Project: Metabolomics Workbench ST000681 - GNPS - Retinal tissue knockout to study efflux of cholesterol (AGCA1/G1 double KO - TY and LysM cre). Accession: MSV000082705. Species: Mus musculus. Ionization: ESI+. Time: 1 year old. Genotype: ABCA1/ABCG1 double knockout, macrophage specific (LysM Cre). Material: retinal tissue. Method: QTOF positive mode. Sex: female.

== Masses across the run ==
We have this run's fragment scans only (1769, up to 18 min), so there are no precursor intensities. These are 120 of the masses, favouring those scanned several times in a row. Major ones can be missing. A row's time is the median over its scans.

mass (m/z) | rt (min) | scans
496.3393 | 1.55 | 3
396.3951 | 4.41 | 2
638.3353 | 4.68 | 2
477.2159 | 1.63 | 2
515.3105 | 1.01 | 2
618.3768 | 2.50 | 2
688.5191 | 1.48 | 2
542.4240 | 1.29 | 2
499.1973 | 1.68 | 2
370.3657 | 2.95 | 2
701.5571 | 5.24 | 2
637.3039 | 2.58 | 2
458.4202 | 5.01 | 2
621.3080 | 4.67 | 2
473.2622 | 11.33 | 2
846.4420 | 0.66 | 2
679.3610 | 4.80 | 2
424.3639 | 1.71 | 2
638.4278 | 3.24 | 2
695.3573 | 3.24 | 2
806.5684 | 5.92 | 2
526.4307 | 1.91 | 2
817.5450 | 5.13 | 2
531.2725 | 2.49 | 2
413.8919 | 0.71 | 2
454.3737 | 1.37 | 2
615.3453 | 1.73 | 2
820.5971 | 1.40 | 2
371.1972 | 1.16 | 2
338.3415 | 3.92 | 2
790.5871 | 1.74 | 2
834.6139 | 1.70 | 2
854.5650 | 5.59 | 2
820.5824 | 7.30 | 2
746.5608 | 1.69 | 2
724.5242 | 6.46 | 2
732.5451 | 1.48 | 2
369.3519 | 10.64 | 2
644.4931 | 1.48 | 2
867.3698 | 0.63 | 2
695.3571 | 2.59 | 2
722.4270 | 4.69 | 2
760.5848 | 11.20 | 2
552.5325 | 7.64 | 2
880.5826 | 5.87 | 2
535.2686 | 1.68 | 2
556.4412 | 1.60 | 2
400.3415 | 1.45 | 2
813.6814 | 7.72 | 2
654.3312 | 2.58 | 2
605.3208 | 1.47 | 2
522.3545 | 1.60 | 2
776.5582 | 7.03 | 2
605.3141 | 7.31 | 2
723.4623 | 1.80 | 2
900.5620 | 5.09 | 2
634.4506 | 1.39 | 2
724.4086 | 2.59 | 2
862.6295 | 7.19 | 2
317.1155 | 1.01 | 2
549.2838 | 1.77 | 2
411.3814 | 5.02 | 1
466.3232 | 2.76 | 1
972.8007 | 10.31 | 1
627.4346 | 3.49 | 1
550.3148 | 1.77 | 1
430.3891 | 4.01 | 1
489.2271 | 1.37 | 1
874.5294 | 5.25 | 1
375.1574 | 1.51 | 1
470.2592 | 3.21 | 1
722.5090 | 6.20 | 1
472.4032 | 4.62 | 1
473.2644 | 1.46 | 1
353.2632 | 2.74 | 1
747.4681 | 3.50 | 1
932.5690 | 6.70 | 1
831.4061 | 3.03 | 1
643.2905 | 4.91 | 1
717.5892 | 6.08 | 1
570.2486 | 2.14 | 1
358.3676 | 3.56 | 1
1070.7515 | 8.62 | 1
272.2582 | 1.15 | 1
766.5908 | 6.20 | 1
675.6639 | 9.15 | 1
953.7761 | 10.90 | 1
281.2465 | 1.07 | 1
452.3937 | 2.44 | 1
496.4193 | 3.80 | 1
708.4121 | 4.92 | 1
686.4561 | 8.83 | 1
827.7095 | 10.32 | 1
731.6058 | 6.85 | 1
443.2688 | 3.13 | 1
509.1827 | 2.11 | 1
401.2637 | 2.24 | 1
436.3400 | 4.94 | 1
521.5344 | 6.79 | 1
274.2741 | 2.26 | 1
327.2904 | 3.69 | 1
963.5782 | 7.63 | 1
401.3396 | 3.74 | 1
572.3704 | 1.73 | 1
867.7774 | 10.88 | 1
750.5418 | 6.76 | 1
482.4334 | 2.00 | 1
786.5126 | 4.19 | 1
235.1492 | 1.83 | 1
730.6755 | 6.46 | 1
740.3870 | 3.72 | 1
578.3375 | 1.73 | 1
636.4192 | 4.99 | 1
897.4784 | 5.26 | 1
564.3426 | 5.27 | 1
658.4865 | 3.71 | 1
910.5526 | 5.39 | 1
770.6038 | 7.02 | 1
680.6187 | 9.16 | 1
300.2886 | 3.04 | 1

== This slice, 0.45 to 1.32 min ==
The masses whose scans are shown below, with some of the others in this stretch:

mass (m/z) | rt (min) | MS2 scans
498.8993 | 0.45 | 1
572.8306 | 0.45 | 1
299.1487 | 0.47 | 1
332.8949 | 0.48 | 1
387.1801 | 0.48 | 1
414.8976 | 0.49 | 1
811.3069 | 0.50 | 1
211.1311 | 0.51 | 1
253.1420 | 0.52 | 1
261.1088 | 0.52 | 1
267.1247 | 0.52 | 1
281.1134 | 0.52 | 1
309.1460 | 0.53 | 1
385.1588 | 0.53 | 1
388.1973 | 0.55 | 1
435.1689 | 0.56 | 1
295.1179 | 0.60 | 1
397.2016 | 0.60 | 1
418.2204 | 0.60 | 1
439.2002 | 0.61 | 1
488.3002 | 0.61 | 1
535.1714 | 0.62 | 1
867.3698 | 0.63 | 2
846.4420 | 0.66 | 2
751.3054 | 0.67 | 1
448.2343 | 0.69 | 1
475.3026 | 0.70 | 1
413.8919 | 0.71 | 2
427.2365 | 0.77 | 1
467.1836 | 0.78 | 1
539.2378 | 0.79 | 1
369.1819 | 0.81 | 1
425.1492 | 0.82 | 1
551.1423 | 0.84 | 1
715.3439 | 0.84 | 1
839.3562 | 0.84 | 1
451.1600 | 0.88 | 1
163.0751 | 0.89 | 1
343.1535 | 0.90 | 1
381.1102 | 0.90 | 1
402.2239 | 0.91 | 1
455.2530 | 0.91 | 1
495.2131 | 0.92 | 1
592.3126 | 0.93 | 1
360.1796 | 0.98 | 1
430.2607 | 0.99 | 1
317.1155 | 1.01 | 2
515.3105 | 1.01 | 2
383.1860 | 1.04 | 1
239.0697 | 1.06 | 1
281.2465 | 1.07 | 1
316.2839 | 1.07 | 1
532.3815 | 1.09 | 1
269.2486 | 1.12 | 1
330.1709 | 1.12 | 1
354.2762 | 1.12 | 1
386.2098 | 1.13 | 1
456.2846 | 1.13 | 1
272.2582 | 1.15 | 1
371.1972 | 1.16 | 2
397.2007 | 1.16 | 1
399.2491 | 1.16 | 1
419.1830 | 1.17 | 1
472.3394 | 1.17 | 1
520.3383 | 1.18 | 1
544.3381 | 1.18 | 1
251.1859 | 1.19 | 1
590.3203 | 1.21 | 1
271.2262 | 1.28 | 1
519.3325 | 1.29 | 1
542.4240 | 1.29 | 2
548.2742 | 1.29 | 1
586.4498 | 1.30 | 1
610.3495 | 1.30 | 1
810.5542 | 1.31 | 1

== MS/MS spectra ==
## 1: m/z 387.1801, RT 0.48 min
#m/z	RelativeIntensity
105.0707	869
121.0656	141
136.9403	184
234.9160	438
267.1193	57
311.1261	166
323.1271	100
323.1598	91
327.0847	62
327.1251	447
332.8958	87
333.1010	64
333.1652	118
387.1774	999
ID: Low-mass fragments fit 121.0656 C8H9O+, 105.0707 C8H9+.

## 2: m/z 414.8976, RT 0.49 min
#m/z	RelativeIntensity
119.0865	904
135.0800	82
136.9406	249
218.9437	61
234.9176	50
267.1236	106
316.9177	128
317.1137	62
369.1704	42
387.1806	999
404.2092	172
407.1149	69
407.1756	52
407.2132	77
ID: Reads as inorganic or metal-containing ion. This scan alone may not settle the call.

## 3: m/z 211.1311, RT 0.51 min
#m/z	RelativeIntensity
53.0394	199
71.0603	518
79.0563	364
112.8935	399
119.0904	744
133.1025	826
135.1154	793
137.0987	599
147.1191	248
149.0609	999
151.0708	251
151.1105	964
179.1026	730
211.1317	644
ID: Mass differences fit C2H4O2 to 151.1105.

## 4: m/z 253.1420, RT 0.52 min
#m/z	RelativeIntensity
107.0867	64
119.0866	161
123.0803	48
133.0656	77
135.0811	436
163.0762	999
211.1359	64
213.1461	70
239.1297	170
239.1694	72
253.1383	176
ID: Tentative composition C14H21O4+.
Peaks:
239.1297: C13H19O4+ (CH2 lost)
163.0762: C10H11O2+ (C4H10O2 lost)
135.0811: C9H11O+ (C5H10O3 lost)
133.0656: C9H9O+ (C5H12O3 lost)
123.0803: C8H11O+ (C6H10O3 lost)
119.0866: C9H11+ (C5H10O4 lost)
107.0867: C8H11+ (C6H10O4 lost)

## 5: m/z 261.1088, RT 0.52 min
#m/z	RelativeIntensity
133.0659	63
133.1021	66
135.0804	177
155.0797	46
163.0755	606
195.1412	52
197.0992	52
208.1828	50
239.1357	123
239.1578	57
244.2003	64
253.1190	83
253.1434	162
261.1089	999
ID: Tentative composition C13H18NaO4+.
Peaks:
261.1089: precursor
163.0755: C10H11O2+ (C3H7NaO2 lost)
135.0804: C9H11O+ (C4H7NaO3 lost)
133.1021: C10H13+ (C3H5NaO4 lost)
133.0659: C9H9O+ (C4H9NaO3 lost)
Structure candidates for C13H18O4 [M+Na]+, most likely first:
CC12CCC(=O)C(CCC(=O)O)C1CCC2=O, p=14%
Penicilliode A, CC(=O)OC(C)C(C)c1cc(O)cc(O)c1C, p=13%
2-(2-hydroxypropoxy)propyl benzoate, CC(O)COC(C)COC(=O)c1ccccc1, p=5%
not listed, p=68%

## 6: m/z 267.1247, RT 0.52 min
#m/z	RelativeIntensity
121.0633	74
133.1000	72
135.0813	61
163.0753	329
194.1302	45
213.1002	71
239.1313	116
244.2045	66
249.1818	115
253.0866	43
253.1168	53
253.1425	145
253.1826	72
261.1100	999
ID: Mass differences fit CO to 239.1313. Low-mass fragments fit 135.0813 C9H11O+.

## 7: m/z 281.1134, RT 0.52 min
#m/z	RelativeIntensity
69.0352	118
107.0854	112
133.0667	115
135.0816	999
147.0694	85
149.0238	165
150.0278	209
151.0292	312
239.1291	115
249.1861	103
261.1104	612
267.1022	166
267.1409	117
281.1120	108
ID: Low-mass fragments fit 135.0816 C9H11O+, 107.0854 C8H11+.

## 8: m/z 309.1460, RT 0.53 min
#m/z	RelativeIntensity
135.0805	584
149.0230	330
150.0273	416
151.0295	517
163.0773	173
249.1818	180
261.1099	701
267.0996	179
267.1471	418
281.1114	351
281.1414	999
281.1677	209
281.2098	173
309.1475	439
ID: Mass differences fit C3H6 to 267.0996.

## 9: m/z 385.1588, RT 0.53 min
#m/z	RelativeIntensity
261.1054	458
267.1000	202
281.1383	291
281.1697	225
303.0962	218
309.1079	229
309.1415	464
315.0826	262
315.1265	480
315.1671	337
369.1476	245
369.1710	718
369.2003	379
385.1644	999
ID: Tentative composition C20H26NaO6+. This scan alone may not settle the call. Much of the strong signal is not assigned to this ion.

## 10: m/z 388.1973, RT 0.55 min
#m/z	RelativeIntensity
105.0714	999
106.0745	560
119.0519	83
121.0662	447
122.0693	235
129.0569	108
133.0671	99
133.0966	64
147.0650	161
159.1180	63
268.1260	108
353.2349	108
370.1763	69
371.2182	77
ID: Low-mass fragments fit 159.1180 C12H15+, 133.0966 C5H13N2O2+, 121.0662 C8H9O+.

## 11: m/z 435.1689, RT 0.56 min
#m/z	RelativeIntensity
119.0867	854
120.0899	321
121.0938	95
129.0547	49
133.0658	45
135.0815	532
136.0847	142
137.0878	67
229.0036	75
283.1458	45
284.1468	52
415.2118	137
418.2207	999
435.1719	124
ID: Low-mass fragments fit 135.0815 C9H11O+, 119.0867 C9H11+.

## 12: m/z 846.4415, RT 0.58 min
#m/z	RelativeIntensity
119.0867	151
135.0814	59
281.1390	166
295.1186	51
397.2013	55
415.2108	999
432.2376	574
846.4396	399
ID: Low-mass fragments fit 135.0814 C9H11O+, 119.0867 C9H11+.

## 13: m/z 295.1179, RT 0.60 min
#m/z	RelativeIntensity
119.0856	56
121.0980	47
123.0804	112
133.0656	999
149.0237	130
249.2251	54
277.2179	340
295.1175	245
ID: Mass differences fit C6H10O5 to 133.0656. Low-mass fragments fit 119.0856 C9H11+.

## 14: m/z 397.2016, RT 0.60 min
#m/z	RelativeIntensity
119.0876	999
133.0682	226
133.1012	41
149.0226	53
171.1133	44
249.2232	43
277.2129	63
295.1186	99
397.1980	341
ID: The ion is C24H29O5+. This scan alone may not settle the call. Much of the strong signal is not assigned to this ion.

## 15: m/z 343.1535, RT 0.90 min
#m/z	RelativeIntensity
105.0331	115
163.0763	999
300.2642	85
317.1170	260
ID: [M+H]+ of C20H22O5; best candidate, uncertain: Di(propylene glycol) dibenzoate, CC(COCC(C)OC(=O)c1ccccc1)OC(=O)c1ccccc1. Likely class: Benzene and substituted derivatives.
Peaks:
163.0763: C10H11O2+ (C10H12O3 lost)
105.0331: C7H5O+
Structure candidates for C20H22O5 [M+H]+, most likely first:
Di(propylene glycol) dibenzoate, CC(COCC(C)OC(=O)c1ccccc1)OC(=O)c1ccccc1, p=67%
2-(2-benzoyloxypropoxy)propyl benzoate, CC(COC(=O)c1ccccc1)OCC(C)OC(=O)c1ccccc1, p=9%
3-(3-benzoyloxypropoxy)propyl benzoate, O=C(OCCCOCCCOC(=O)c1ccccc1)c1ccccc1, p=8%
2-(1-benzoyloxypropan-2-yloxy)propyl benzoate, CC(COC(=O)c1ccccc1)OC(C)COC(=O)c1ccccc1, p=8%
not listed, p=8%

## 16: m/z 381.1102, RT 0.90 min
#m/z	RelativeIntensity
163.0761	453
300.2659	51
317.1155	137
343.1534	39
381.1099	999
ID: Comes out with scan 15, and together they fit one molecule, C20H22O5, as [M+H]+ there and [M+K]+ here. From this scan alone: Ranked ion formulas (unconfirmed): C17H21N2O6S+, score 0.30; C20H18ClN4O2+, score 0.12.

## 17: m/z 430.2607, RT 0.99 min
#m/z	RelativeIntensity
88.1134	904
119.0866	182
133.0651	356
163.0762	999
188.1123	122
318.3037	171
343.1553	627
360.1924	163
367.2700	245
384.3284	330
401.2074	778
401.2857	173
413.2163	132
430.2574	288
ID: Low-mass fragments fit 119.0866 C9H11+, 88.1134 C5H14N+.

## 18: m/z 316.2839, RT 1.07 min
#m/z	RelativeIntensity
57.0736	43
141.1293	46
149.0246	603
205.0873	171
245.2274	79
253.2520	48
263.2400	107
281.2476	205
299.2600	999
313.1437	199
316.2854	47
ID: Likely formula C18H34O3 ([M+NH4]+, ion C18H38NO3+).
Peaks:
316.2854: precursor
299.2600: C18H35O3+ (NH3 lost)
281.2476: C18H33O2+ (H2O + NH3 lost)
253.2520: C17H33O+ (CH5NO2 lost)
245.2274: C18H29+
Structure candidates for C18H34O3 [M+NH4]+, most likely first:
10-Oxooctadecanoic acid, CCCCCCCCC(=O)CCCCCCCCC(=O)O, p=11%
FA 18:1+1O, CCCCCCCCC1OC1CCCCCCCC(=O)O, p=11%
9-Oxooctadecanoic acid, CCCCCCCCCC(=O)CCCCCCCC(=O)O, p=10%
12-Oxooctadecanoic acid, CCCCCCC(=O)CCCCCCCCCCC(=O)O, p=4%
11-Oxooctadecanoic acid, CCCCCCCC(=O)CCCCCCCCCC(=O)O, p=4%
not listed, p=60%

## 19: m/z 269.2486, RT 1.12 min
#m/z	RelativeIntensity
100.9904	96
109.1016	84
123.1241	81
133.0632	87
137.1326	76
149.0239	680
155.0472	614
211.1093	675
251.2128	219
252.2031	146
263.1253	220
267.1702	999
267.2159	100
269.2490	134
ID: Low-mass fragments fit 137.1326 C10H17+, 109.1016 C8H13+.

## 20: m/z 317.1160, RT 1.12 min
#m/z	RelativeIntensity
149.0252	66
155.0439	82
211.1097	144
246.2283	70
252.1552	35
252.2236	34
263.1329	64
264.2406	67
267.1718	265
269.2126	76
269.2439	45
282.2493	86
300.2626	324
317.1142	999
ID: The ion is C16H22KO4+. This scan alone may not settle the call.

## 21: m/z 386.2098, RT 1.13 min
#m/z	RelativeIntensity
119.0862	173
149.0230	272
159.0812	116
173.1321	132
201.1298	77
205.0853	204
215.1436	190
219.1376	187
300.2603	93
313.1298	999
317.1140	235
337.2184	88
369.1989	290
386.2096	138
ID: Low-mass fragments fit 119.0862 C9H11+.

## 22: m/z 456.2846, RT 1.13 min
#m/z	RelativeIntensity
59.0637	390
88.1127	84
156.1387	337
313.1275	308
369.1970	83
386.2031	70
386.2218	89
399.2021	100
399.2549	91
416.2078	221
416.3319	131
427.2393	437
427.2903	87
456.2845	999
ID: Low-mass fragments fit 88.1127 C5H14N+.

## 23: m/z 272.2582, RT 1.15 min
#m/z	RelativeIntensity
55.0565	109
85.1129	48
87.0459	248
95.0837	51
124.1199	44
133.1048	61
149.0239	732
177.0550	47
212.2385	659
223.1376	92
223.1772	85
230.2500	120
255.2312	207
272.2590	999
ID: Likely formula C16H33NO2 ([M+H]+, ion C16H34NO2+).

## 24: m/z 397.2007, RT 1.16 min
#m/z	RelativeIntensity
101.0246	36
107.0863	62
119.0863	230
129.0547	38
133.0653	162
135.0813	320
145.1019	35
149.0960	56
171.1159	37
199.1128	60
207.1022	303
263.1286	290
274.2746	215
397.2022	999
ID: Tentative composition C24H29O5+.
Peaks:
397.2022: precursor
263.1286: C15H19O4+ (C9H10O lost)
207.1022: C12H15O3+ (C12H14O2 lost)
199.1128: C14H15O+ (C10H14O4 lost)
149.0960: C10H13O+
145.1019: C11H13+
135.0813: C9H11O+
133.0653: C9H9O+
129.0547: C6H9O3+
119.0863: C9H11+
107.0863: C8H11+
101.0246: C4H5O3+
Structure candidates for C24H30O6 [M+H-H2O]+, most likely first:
Dimethyldibenzylidene sorbitol, Cc1ccc(C2OC3COC(c4ccc(C)c(C)c4)OC3C(C(O)CO)O2)cc1C, p=10%
Cc1cc(C)cc(C2OC3COC(c4cc(C)cc(C)c4)OC3C(C(O)CO)O2)c1, p=3%
not listed, p=87%

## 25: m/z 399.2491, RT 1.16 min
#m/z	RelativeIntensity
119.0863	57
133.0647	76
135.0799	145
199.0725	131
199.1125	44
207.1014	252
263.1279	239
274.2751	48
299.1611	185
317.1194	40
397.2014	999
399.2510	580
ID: Tentative composition C18H40O7P+. This scan alone may not settle the call.

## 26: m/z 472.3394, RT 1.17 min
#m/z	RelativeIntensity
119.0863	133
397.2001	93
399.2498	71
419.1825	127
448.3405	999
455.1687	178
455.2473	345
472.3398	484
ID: Tentative composition C22H51NO7P+. May be an in-source fragment.

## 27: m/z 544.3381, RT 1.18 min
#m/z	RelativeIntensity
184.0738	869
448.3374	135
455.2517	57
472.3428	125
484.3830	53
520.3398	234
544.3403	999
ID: Likely formula C28H50NO7P ([M+H]+, ion C28H51NO7P+). Likely class: Glycerophospholipids.
Peaks:
544.3403: precursor
184.0738: C5H15NO4P+

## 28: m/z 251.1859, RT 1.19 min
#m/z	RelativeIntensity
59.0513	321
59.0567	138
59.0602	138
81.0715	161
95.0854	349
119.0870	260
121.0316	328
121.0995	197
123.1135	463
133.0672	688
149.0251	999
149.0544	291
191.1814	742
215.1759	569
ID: Low-mass fragments fit 59.0602 C2H7N2+.

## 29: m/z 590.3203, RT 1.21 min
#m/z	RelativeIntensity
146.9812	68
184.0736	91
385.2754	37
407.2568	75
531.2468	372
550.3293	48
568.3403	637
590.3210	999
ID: Tentative composition C30H50NNaO7P+.

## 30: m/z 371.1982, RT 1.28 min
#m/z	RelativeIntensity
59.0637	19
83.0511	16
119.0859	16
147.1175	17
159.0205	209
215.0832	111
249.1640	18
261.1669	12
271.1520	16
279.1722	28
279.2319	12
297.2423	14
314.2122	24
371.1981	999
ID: Low-mass fragments fit 147.1175 C11H15+, 119.0859 C9H11+.

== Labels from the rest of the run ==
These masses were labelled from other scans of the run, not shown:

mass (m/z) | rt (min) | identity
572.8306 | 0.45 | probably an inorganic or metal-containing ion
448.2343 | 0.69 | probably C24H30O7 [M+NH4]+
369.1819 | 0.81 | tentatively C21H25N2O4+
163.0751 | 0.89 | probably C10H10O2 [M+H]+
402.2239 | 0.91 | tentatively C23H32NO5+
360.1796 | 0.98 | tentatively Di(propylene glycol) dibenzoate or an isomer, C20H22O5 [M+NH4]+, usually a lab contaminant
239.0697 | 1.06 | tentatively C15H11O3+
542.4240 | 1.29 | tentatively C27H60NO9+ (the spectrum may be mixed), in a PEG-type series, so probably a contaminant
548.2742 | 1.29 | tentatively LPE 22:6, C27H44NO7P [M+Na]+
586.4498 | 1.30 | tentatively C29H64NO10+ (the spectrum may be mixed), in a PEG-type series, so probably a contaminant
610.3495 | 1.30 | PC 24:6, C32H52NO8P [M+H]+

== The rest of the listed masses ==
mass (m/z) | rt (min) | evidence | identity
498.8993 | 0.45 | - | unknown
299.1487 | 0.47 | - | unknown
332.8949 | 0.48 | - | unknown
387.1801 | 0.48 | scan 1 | unknown
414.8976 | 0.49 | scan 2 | probably an inorganic or metal-containing ion
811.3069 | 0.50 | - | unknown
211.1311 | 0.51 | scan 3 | unknown
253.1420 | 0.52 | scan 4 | tentatively C14H21O4+
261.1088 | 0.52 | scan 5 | tentatively C13H18NaO4+
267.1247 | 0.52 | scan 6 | unknown
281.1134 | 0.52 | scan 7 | unknown
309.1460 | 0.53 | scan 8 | unknown
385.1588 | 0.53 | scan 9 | tentatively C20H26NaO6+ (the spectrum may be mixed)
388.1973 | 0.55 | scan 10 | unknown
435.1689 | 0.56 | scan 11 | unknown
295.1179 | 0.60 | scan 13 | unknown
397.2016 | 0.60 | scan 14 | probably C24H29O5+ (the spectrum may be mixed)
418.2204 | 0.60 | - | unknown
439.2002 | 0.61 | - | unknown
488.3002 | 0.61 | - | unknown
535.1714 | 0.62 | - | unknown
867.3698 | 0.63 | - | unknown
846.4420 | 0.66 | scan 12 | unknown
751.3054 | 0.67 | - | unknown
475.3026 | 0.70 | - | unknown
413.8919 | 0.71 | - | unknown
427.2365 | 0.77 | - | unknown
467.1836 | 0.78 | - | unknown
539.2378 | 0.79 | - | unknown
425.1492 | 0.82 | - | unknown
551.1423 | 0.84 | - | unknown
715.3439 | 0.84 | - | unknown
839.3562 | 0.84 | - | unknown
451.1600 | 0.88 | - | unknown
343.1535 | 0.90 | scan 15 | tentatively Di(propylene glycol) dibenzoate, C20H22O5 [M+H]+, usually a lab contaminant
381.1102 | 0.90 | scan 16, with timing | probably [M+K]+ of the molecule that gives 343.1535 (tentatively Di(propylene glycol) dibenzoate), usually a lab contaminant
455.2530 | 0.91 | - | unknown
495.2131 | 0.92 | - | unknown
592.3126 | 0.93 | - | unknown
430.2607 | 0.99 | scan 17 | unknown
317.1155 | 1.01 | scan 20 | probably C16H22KO4+
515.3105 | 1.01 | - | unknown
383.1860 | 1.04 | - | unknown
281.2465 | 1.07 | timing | probably [M+H-H2O]+ of the molecule that gives 316.2839 (C18H34O3)
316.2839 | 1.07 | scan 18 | probably C18H34O3 [M+NH4]+
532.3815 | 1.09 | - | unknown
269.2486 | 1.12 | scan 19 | unknown
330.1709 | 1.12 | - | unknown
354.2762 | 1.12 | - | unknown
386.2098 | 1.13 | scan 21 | unknown
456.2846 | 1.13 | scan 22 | unknown
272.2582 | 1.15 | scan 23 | probably C16H33NO2 [M+H]+
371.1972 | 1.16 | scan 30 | unknown
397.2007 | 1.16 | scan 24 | tentatively C24H29O5+
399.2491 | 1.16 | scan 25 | tentatively C18H40O7P+
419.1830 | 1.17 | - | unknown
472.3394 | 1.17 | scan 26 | tentatively C22H51NO7P+
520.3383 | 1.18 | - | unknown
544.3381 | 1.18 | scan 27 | probably C28H50NO7P [M+H]+
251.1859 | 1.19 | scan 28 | unknown
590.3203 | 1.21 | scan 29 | tentatively C30H50NNaO7P+
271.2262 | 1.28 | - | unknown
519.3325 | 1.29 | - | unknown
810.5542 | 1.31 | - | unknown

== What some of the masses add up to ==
- At 0.90 min, 2 masses probably come from one molecule, tentatively Di(propylene glycol) dibenzoate (C20H22O5), usually a lab contaminant: 343.1535 [M+H]+ and 381.1102 [M+K]+.
- At 1.07 min, 2 masses probably come from one molecule, C18H34O3: 316.2839 [M+NH4]+ and 281.2465 [M+H-H2O]+.